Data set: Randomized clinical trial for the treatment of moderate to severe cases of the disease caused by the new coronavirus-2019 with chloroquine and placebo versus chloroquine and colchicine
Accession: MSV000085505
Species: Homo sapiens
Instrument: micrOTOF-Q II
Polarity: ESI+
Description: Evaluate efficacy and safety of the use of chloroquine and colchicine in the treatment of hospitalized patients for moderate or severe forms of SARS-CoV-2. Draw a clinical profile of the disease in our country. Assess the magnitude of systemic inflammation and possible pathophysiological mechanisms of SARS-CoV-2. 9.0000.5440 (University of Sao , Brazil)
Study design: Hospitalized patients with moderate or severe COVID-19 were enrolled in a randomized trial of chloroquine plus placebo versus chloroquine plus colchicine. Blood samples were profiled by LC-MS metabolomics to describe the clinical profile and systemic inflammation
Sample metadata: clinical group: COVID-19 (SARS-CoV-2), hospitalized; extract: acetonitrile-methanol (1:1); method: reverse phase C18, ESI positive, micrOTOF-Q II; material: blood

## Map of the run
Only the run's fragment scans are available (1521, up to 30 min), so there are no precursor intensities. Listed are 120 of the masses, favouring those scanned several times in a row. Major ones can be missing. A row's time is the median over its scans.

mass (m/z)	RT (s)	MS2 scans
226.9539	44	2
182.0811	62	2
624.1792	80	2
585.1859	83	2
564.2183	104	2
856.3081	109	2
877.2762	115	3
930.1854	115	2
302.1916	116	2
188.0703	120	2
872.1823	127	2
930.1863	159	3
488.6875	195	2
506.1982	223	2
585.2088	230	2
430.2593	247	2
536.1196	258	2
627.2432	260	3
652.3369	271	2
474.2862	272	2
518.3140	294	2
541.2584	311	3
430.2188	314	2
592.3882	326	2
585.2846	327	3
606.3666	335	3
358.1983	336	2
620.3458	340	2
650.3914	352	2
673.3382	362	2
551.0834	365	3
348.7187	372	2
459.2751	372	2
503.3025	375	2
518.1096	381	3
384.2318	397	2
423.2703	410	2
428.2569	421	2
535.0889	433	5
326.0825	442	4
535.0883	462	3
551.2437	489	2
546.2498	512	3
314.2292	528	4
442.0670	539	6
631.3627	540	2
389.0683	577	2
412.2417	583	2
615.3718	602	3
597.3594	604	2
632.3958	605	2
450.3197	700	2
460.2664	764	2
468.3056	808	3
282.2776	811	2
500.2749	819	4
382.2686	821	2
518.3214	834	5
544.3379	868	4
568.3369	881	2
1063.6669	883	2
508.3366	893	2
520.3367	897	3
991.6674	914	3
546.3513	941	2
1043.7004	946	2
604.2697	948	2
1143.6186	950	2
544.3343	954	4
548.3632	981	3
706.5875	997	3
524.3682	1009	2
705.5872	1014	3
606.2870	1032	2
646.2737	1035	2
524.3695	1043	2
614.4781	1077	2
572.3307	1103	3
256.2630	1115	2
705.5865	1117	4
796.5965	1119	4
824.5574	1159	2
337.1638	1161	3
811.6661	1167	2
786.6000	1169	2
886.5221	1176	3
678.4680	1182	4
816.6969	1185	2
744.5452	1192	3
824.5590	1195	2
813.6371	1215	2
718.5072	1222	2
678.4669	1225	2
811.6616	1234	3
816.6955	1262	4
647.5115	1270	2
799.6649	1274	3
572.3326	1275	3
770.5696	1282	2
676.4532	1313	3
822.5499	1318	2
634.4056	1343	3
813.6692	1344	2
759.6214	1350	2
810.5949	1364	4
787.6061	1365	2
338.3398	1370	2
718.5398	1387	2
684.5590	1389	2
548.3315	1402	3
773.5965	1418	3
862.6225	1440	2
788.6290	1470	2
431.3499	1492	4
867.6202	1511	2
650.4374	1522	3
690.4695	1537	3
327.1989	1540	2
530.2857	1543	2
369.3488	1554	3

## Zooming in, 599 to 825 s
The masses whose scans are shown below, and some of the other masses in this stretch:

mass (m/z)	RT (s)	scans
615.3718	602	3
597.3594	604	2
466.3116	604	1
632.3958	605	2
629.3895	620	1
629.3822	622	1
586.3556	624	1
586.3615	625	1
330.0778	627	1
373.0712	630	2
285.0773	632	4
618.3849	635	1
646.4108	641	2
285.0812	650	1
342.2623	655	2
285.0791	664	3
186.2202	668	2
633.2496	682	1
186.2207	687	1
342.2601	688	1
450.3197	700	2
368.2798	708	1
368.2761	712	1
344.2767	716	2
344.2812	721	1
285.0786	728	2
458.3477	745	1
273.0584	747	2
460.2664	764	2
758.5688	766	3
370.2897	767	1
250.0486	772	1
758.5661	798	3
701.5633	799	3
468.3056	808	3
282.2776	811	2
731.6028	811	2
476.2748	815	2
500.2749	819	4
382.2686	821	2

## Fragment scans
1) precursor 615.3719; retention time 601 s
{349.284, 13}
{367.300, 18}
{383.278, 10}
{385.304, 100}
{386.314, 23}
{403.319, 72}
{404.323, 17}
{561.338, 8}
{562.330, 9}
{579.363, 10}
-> The ion is C32H55O11+. This scan alone may not settle the call.

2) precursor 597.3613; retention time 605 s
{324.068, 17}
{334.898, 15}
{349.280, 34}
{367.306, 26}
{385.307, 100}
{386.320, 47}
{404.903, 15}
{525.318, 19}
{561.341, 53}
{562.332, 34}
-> Best ion formula, uncertain: C32H53O10+.

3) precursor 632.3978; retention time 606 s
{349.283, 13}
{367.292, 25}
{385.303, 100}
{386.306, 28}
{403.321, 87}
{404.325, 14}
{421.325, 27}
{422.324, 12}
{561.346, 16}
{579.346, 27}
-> The ion is C32H58NO11+. Another ion of the same compound would help confirm this.

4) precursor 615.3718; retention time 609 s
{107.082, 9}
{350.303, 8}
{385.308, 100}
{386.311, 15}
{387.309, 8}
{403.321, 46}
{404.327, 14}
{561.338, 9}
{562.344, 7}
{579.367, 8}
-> C32H55O11+; most likely C32H54O11 as [M+H]+. No structure assigned. Estimated probability 0.89. Likely class: Steroids and steroid derivatives.
Fragment ions:
561.338 C32H49O8+ (3 H2O lost)
403.321 C26H43O3+
387.309 C22H43O5+
385.308 C26H41O2+

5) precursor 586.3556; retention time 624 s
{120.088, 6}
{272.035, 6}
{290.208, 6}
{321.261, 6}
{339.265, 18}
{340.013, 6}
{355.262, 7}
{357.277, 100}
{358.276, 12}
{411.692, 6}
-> C30H52NO10+; most likely C30H48O10 as [M+NH4]+. No structure assigned. Estimated probability 0.71.
Candidates for C30H48O10 [M+NH4]+, with the chance of each:
0.20 chenodeoxycholoyl-24-O-(beta-glucuronate), CC(CCC(=O)OC1OC(C(=O)O)C(O)C(O)C1O)C1CCC2C3C(O)CC4CC(O)CCC4(C)C3CCC12C
0.12 hyodeoxycholoyl-24-O-(beta-glucuronate), CC(CCC(=O)OC1OC(C(=O)O)C(O)C(O)C1O)C1CCC2C3CC(O)C4CC(O)CCC4(C)C3CCC12C
0.11 deoxycholoyl-24-O-(beta-glucuronate), CC(CCC(=O)OC1OC(C(=O)O)C(O)C(O)C1O)C1CCC2C3CCC4CC(O)CCC4(C)C3CC(O)C12C
0.06 deoxycholic acid 3-glucuronide, CC(CCC(=O)O)C1CCC2C3CCC4CC(OC5OC(C(=O)O)C(O)C(O)C5O)CCC4(C)C3CC(O)C12C
0.04 CC(CCC(=O)O)C1CCC2C3C(O)CC4CC(OC5OC(C(=O)O)C(O)C(O)C5O)CCC4(C)C3CCC12C
0.47 none of these
Fragment ions:
358.276 C23H36NO2+
357.277 C24H37O2+
321.261 C17H37O5+

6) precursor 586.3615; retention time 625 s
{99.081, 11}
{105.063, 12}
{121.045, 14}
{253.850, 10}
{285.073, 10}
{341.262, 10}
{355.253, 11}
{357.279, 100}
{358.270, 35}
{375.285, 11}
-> Best ion formula, uncertain: C30H52NO10+. This scan alone may not settle the call. Estimated probability 0.69.
Candidates for C30H48O10 [M+NH4]+, with the chance of each:
0.13 chenodeoxycholoyl-24-O-(beta-glucuronate), CC(CCC(=O)OC1OC(C(=O)O)C(O)C(O)C1O)C1CCC2C3C(O)CC4CC(O)CCC4(C)C3CCC12C
0.08 hyodeoxycholoyl-24-O-(beta-glucuronate), CC(CCC(=O)OC1OC(C(=O)O)C(O)C(O)C1O)C1CCC2C3CC(O)C4CC(O)CCC4(C)C3CCC12C
0.07 deoxycholoyl-24-O-(beta-glucuronate), CC(CCC(=O)OC1OC(C(=O)O)C(O)C(O)C1O)C1CCC2C3CCC4CC(O)CCC4(C)C3CC(O)C12C
0.04 deoxycholic acid 3-glucuronide, CC(CCC(=O)O)C1CCC2C3CCC4CC(OC5OC(C(=O)O)C(O)C(O)C5O)CCC4(C)C3CC(O)C12C
0.68 none of these
Fragment ions:
375.285 C24H39O3+
357.279 C24H37O2+
285.073 C16H13O5+
99.081 C6H11O+

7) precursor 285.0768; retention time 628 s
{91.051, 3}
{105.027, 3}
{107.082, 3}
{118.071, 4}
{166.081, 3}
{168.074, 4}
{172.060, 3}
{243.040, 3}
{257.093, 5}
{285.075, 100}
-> Best ion formula, uncertain: C16H14ClN2O+. This scan alone may not settle the call.

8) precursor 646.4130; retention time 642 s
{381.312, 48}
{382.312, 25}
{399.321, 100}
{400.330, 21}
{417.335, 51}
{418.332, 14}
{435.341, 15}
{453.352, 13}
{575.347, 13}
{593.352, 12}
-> C33H60NO11+; most likely C33H56O11 as [M+NH4]+. No structure assigned.

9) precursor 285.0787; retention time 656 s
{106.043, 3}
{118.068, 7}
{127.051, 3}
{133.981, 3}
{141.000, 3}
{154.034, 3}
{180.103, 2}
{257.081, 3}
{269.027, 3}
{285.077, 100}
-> The ion is C16H14ClN2O+. This scan alone may not settle the call.

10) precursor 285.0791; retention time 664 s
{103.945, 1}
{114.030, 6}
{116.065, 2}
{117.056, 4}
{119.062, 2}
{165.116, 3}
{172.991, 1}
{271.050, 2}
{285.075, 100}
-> Best ion formula, uncertain: C16H14ClN2O+. This scan alone may not settle the call.

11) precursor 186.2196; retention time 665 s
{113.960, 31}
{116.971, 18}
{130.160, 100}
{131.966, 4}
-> Best ion formula, uncertain: C12H28N+. This scan alone may not settle the call.

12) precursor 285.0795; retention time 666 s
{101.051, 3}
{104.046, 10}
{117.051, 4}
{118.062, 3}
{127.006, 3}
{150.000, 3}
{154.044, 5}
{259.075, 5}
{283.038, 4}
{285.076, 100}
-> Best ion formula, uncertain: C16H14ClN2O+. This scan alone may not settle the call.

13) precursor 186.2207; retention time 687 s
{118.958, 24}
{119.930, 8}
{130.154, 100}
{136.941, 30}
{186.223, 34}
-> Best ion formula, uncertain: C12H28N+. Much of the strong signal is not assigned to this ion.

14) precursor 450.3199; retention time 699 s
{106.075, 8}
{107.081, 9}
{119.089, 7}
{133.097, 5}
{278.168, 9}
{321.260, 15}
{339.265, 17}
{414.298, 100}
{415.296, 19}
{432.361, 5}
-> C26H44NO5+; most likely C26H43NO5 as [M+H]+. No structure assigned. Estimated probability 0.98.
Fragment ions:
414.298 C26H40NO3+ (2 H2O lost)
339.265 C24H35O+

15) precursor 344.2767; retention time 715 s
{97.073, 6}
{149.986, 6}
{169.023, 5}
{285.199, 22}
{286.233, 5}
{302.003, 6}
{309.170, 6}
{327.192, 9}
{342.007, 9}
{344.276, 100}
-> Best ion formula, uncertain: C19H38NO4+. This scan alone may not settle the call.

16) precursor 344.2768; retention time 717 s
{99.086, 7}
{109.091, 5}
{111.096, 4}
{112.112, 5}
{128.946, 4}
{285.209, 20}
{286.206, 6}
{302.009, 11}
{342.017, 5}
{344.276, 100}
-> Best ion formula, uncertain: C19H38NO4+. This scan alone may not settle the call.

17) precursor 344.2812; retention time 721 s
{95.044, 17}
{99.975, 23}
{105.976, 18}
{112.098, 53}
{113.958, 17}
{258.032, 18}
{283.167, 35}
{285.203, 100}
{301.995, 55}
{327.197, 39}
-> Best ion formula, uncertain: C19H38NO4+. This scan alone may not settle the call.

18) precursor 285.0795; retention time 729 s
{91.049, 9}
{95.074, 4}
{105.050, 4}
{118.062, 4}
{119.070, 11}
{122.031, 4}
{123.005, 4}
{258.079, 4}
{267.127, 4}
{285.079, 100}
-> Best ion formula, uncertain: C16H14ClN2O+. This scan alone may not settle the call.

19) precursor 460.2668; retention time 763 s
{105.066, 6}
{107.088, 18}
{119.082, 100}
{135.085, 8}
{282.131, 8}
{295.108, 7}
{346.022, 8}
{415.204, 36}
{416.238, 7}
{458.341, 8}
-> Best ion formula, uncertain: C26H38NO6+. This scan alone may not settle the call. Much of the strong signal is not assigned to this ion.

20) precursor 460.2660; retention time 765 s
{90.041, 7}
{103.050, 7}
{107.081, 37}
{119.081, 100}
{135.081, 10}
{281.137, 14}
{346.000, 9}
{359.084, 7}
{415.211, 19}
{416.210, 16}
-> [M+Na]+ of C25H35N5O2; a weak lead is N=C(N)c1ccc(OCCCC2CCN(CCCOc3ccc(C(=N)N)cc3)CC2)cc1 or something close to it. Estimated probability 0.64.
Candidates for C25H35N5O2 [M+Na]+, with the chance of each:
0.43 N=C(N)c1ccc(OCCCC2CCN(CCCOc3ccc(C(=N)N)cc3)CC2)cc1
0.57 none of these
Fragment ions:
415.211 C23H28N4NaO2+ (C2H7N lost)
135.081 C9H11O+
119.081 C4H11N2O2+
107.081 C3H11N2O2+

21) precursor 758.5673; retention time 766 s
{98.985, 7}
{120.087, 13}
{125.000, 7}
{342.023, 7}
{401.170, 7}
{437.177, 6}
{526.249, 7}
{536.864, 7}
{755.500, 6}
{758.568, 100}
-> Best ion formula, uncertain: C42H81NO8P+.

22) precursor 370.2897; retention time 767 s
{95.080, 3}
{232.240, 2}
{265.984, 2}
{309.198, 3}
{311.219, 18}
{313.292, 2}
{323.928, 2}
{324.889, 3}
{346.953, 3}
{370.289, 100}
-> Mass differences fit C3H9N to 311.219. No confident formula. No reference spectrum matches.

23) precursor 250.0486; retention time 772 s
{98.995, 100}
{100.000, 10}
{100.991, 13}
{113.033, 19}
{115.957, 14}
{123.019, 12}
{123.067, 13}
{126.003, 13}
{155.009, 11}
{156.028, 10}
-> Small ions: 113.033 C4H5N2O2+. Tentative formulas, best first: C7H12N3O5S+ 0.22. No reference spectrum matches.

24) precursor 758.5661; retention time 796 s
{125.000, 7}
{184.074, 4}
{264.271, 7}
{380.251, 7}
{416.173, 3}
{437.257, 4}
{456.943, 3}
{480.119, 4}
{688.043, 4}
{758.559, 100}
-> [M+H]+ of PC 34:2, C42H80NO8P (rule-based lipid annotation).
Fragment ions:
758.559 C42H81NO8P+ precursor
125.000 C2H6O4P+

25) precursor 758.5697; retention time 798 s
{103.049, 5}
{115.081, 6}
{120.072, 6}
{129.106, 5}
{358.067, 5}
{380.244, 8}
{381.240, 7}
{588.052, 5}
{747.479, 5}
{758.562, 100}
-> Best ion formula, uncertain: C42H81NO8P+. This scan alone may not settle the call.

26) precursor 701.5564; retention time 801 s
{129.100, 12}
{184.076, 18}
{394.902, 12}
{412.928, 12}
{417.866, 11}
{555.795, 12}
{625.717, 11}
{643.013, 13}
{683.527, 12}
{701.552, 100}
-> A weak lead: SM 34:2;O2, C39H77N2O6P, [M+H]+.

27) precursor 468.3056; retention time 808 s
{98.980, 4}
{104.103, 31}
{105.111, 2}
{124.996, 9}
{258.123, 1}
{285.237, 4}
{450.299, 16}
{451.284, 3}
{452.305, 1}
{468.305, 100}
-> The ion is C22H47NO7P+. This scan alone may not settle the call.

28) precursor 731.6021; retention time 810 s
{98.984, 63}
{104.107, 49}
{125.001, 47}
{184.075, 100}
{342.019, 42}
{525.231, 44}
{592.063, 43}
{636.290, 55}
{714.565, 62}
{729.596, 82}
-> sphingomyelin; SM 36:1;O2; C41H83N2O6P; [M+H]+.
Fragment ions:
184.075 C12H10NO+
104.107 C5H14NO+
98.984 H4O4P+

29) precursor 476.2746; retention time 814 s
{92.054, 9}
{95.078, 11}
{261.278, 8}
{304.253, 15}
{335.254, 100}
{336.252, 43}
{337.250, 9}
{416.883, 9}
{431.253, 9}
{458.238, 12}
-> Lipid: LPE 18:3 (C23H42NO7P, [M+H]+).
Fragment ions:
431.253 C22H40O6P+ (CH3NO lost)
337.250 C17H38O4P+
336.252 C20H34NO3+
335.254 C21H35O3+

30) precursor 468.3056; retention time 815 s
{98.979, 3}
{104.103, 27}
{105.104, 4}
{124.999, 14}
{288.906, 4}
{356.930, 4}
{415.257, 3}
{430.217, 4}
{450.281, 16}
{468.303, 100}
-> Best ion formula, uncertain: C22H47NO7P+.

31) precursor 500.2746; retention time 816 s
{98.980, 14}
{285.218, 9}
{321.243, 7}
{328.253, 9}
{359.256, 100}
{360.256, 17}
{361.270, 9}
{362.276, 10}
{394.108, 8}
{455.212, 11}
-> Level 3: LPE 20:5 | C25H42NO7P | [M+H]+.
Fragment ions:
361.270 C23H37O3+
359.256 C23H35O3+
321.243 C20H33O3+
285.218 C20H29O+

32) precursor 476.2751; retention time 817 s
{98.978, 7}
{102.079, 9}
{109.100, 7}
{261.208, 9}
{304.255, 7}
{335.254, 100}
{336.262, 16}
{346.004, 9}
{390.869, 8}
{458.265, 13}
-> Lipid: LPE 18:3 (C23H42NO7P, [M+H]+).
Fragment ions:
458.265 C23H41NO6P+ (H2O lost)
336.262 C17H39NO3P+
335.254 C21H35O3+
109.100 C8H13+

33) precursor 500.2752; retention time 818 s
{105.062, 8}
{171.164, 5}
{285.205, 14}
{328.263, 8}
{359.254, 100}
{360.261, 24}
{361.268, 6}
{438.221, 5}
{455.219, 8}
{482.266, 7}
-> Level 3: LPE 20:5 | C25H42NO7P | [M+H]+.
Fragment ions:
482.266 C25H41NO6P+ (H2O lost)
455.219 C23H36O7P+ (C2H7N lost)
360.261 C19H39NO3P+
359.254 C23H35O3+
328.263 C22H34NO+
285.205 C16H29O4+

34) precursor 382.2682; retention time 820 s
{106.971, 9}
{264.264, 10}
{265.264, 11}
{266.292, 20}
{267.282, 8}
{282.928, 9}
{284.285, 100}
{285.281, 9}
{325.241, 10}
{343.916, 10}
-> The ion is C18H41NO5P+. This scan alone may not settle the call.

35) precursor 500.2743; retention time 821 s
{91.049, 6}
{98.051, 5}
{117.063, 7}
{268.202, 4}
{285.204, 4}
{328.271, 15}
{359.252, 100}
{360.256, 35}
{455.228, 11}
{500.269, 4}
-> Best ion formula, uncertain: C25H43NO7P+. Estimated probability 0.57.
Fragment ions:
285.204 C16H29O4+
268.202 C12H31NO3P+

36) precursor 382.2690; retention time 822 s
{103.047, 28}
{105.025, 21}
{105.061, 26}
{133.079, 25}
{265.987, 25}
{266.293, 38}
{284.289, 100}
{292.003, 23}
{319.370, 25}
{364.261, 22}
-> Best ion formula, uncertain: C18H41NO5P+. Much of the strong signal is not assigned to this ion.

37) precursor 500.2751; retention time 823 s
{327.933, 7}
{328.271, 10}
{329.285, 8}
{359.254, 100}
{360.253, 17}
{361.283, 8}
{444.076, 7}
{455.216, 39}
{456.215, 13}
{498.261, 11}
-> [M+H]+ of LPE 20:5, C25H42NO7P (rule-based lipid annotation). The chain is known only by its carbons and double bonds.
Fragment ions:
456.215 C22H35NO7P+ (C3H8 lost)
455.216 C23H36O7P+ (C2H7N lost)
360.253 C22H34NO3+
359.254 C23H35O3+
329.285 C23H37O+

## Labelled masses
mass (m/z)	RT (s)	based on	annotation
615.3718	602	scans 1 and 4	probably C32H54O11 [M+H]+
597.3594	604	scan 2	tentatively C32H53O10+
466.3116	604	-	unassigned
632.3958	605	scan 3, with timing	probably [M+NH4]+ of the molecule that gives 615.3718 (C32H54O11)
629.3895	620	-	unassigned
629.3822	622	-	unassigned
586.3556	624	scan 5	probably C30H48O10 [M+NH4]+
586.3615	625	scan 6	tentatively C30H52NO10+
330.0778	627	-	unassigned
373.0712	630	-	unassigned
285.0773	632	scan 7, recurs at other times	tentatively C16H14ClN2O+ (perhaps background, or a peak's tail)
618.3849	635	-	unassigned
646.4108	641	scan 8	probably C33H56O11 [M+NH4]+
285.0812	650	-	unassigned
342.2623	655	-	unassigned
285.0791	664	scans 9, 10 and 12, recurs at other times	probably C16H14ClN2O+ (perhaps background, or a peak's tail)
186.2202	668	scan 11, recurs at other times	tentatively C12H28N+ (perhaps background, or a peak's tail)
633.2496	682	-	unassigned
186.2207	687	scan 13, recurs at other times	tentatively C12H28N+ (the spectrum may be mixed) (perhaps background, or a peak's tail)
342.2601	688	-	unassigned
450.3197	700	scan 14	probably C26H43NO5 [M+H]+
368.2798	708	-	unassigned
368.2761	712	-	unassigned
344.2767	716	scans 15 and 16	tentatively C19H38NO4+
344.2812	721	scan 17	tentatively C19H38NO4+
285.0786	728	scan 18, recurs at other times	tentatively C16H14ClN2O+ (perhaps background, or a peak's tail)
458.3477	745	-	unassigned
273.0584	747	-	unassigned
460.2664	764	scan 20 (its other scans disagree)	tentatively N=C(N)c1ccc(OCCCC2CCN(CCCOc3ccc(C(=N)N)cc3)CC2)cc1 or an isomer, C25H35N5O2 [M+Na]+
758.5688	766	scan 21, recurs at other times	tentatively C42H81NO8P+ (perhaps background, or a peak's tail)
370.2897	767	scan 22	unassigned
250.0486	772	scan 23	unassigned
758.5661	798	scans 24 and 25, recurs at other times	PC 34:2, C42H80NO8P [M+H]+ (perhaps background, or a peak's tail)
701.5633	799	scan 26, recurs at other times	tentatively SM 34:2;O2, C39H77N2O6P [M+H]+ (perhaps background, or a peak's tail)
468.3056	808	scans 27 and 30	probably C22H47NO7P+
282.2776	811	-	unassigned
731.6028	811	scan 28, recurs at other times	SM 36:1;O2, C41H83N2O6P [M+H]+ (perhaps background, or a peak's tail)
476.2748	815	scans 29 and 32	LPE 18:3, C23H42NO7P [M+H]+
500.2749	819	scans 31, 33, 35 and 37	LPE 20:5, C25H42NO7P [M+H]+
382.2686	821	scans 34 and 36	probably C18H41NO5P+

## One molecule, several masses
- At 602 s, 2 masses probably come from one molecule, C32H54O11: 615.3718 [M+H]+ and 632.3958 [M+NH4]+.